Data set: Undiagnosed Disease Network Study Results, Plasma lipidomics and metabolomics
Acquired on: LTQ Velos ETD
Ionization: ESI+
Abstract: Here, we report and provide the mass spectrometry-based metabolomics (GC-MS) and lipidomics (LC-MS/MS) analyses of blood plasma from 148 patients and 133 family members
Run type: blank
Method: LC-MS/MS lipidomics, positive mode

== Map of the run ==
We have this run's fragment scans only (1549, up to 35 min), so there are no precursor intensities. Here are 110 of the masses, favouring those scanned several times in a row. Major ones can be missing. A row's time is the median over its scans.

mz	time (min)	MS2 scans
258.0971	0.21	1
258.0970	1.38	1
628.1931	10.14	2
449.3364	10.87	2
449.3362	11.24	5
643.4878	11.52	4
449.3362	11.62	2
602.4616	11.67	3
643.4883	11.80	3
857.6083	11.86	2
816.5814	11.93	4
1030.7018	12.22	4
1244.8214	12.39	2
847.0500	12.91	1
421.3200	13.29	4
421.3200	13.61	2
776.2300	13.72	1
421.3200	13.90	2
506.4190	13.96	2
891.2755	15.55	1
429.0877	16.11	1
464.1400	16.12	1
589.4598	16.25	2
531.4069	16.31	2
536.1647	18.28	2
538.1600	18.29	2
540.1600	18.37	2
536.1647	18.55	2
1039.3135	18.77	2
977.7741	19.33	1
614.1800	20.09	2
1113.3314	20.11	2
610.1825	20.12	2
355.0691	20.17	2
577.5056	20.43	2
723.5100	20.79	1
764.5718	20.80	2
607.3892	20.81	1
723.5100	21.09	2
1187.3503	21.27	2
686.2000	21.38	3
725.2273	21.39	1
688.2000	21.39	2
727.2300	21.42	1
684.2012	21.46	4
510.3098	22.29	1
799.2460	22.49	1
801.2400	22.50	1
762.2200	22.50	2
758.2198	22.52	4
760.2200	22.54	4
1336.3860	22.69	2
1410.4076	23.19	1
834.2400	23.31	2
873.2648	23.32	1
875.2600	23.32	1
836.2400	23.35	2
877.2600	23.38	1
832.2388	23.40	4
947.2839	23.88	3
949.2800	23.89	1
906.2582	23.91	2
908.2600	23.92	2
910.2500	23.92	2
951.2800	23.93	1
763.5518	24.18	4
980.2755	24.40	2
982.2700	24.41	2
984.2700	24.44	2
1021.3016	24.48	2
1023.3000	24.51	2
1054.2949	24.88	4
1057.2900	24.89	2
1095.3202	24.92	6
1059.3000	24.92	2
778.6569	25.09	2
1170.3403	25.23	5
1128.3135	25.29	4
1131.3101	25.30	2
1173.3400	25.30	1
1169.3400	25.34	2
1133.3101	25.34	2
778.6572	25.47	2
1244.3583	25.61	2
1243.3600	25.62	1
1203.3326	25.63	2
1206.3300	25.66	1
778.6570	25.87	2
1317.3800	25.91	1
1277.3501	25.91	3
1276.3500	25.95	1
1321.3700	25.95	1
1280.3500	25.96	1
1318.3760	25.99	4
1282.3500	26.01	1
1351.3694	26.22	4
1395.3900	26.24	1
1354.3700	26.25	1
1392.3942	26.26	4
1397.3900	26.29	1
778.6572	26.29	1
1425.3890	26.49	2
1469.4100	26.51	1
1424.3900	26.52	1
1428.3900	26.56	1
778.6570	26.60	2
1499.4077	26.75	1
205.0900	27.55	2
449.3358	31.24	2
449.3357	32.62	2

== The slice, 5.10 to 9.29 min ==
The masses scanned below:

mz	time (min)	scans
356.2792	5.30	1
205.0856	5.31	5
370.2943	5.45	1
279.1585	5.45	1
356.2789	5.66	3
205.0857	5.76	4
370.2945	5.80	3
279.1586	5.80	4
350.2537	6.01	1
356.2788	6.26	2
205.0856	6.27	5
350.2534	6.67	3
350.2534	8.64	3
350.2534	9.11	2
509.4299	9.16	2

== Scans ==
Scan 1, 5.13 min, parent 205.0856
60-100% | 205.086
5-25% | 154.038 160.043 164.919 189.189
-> Best ion formula, uncertain: C12H13O3+. A better scan would help confirm this.

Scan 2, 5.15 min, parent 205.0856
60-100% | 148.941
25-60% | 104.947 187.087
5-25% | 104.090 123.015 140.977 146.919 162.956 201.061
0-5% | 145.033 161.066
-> Best ion formula, uncertain: C12H13O3+. Much of the strong signal is not assigned to this ion.

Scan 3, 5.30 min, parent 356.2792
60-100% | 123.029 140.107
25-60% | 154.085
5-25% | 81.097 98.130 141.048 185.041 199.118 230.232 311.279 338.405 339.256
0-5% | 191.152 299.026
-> Best ion formula, uncertain: C20H38NO4+.

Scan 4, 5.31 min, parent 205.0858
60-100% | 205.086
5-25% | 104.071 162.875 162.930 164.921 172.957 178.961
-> Reads as inorganic or metal-containing ion. A better scan would help confirm this.

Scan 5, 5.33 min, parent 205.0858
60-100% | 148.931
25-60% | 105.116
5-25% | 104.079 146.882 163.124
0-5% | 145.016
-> Best ion formula, uncertain: C12H13O3+. A better scan would help confirm this. Much of the strong signal is not assigned to this ion.

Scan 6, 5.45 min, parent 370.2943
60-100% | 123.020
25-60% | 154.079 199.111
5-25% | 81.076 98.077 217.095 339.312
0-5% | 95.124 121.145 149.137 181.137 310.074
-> Best ion formula, uncertain: C21H40NO4+. A better scan would help confirm this.

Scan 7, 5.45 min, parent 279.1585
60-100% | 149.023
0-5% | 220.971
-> Ion C16H23O4+, likely [M+H]+ of C16H22O4; structure open. Class: Benzene and substituted derivatives.
Assigned peaks:
149.023 C8H5O3+

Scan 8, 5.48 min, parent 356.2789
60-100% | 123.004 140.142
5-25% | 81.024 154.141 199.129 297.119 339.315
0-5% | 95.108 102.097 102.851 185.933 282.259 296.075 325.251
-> Best ion formula, uncertain: C20H38NO4+. Much of the strong signal is not assigned to this ion.

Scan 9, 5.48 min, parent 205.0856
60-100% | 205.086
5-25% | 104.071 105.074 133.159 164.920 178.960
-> Best ion formula, uncertain: C12H13O3+. A better scan would help confirm this.

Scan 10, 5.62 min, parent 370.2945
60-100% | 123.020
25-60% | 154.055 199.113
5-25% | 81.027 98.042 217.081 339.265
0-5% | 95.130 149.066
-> Ion formula C21H40NO4+; adduct and structure open. A better scan would help confirm this. Much of the strong signal is not assigned to this ion.

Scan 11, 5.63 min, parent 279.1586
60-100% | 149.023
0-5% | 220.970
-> Ion C16H23O4+, likely [M+H]+ of C16H22O4; structure open. Class: Benzene and substituted derivatives.
Assigned peaks:
149.023 C8H5O3+

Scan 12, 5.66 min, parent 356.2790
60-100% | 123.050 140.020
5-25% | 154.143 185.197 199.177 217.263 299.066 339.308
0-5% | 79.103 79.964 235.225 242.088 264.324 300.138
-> Best ion formula, uncertain: C20H38NO4+. A better scan would help confirm this. Much of the strong signal is not assigned to this ion.

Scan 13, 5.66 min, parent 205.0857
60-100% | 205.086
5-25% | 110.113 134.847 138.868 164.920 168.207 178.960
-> Best ion formula, uncertain: C12H13O3+. A better scan would help confirm this.

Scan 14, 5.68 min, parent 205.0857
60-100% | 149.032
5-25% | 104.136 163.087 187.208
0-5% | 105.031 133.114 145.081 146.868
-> Best ion formula, uncertain: C12H13O3+. A better scan would help confirm this. Much of the strong signal is not assigned to this ion.

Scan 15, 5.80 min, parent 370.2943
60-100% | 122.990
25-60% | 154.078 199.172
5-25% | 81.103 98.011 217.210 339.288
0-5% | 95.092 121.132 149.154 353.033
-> Best ion formula, uncertain: C21H40NO4+. A better scan would help confirm this. Much of the strong signal is not assigned to this ion.

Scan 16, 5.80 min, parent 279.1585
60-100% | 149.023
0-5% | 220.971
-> Ion C16H23O4+, likely [M+H]+ of C16H22O4; structure open. Class: Benzene and substituted derivatives.
Assigned peaks:
149.023 C8H5O3+
Chance of each structure for C16H22O4 [M+H]+:
26% Diisobutyl phthalate, CC(C)COC(=O)c1ccccc1C(=O)OCC(C)C
6% Dibutyl phthalate, CCCCOC(=O)c1ccccc1C(=O)OCCCC
6% Octyl hydrogen phthalate, CCCCCCCCOC(=O)c1ccccc1C(=O)O
62% something else

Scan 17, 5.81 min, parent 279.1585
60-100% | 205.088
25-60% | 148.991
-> Likely calcium adduct ion: CaC13H28O2Na+.

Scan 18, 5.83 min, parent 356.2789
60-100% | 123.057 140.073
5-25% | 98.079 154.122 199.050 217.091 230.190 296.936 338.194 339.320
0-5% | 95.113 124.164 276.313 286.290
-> Best ion formula, uncertain: C20H38NO4+. Much of the strong signal is not assigned to this ion.

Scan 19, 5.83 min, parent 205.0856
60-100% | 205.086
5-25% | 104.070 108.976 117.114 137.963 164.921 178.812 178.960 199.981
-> Best ion formula, uncertain: C12H13O3+. A better scan would help confirm this.

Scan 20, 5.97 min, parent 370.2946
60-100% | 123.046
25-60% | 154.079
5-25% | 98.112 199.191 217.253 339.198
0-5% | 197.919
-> Best ion formula, uncertain: C21H40NO4+. A better scan would help confirm this.

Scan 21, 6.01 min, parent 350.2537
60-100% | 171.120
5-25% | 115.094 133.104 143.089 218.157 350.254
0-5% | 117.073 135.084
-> Tentative formulas, best first: C18H40NOS2+, score 0.14.

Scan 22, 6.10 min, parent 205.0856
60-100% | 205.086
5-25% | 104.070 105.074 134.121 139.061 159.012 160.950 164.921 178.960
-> Best ion formula, uncertain: C12H13O3+. A better scan would help confirm this.

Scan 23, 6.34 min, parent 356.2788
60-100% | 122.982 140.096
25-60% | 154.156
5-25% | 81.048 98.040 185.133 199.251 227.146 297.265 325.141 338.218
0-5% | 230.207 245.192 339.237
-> Best ion formula, uncertain: C20H38NO4+. A better scan would help confirm this. Much of the strong signal is not assigned to this ion.

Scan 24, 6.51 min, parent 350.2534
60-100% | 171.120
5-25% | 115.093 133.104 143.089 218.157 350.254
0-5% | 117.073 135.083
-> Tentative formulas, best first: C18H40NOS2+, score 0.11.

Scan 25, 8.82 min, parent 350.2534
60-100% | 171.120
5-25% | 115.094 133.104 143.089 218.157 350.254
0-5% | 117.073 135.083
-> Tentative formulas, best first: C18H40NOS2+, score 0.11.

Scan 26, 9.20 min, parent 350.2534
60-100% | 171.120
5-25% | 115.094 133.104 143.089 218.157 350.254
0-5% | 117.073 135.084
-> Tentative formulas, best first: C18H40NOS2+, score 0.08.

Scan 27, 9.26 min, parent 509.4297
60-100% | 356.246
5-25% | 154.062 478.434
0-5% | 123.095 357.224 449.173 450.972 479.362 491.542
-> Best ion formula, uncertain: C30H57N2O4+. A better scan would help confirm this.

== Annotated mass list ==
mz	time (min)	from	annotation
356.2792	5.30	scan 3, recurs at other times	tentatively C20H38NO4+ (perhaps background, or a peak's tail)
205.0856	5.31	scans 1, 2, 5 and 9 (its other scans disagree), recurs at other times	tentatively C12H13O3+ (perhaps background, or a peak's tail)
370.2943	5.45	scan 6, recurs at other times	tentatively C21H40NO4+ (perhaps background, or a peak's tail)
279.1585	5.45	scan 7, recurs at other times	probably C16H22O4 [M+H]+ (perhaps background, or a peak's tail)
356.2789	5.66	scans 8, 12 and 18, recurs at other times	tentatively C20H38NO4+ (the spectrum may be mixed) (perhaps background, or a peak's tail)
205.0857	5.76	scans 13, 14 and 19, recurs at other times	tentatively C12H13O3+ (perhaps background, or a peak's tail)
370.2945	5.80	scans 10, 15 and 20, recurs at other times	probably C21H40NO4+ (the spectrum may be mixed) (perhaps background, or a peak's tail)
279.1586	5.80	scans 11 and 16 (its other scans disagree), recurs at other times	probably C16H22O4 [M+H]+ (perhaps background, or a peak's tail)
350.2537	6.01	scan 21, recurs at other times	not assigned (perhaps background, or a peak's tail)
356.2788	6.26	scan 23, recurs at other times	tentatively C20H38NO4+ (the spectrum may be mixed) (perhaps background, or a peak's tail)
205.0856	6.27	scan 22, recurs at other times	tentatively C12H13O3+ (perhaps background, or a peak's tail)
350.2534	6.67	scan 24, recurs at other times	not assigned (perhaps background, or a peak's tail)
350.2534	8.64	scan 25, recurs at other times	not assigned (perhaps background, or a peak's tail)
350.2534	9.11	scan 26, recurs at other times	not assigned (perhaps background, or a peak's tail)
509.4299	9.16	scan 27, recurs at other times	tentatively C30H57N2O4+ (perhaps background, or a peak's tail)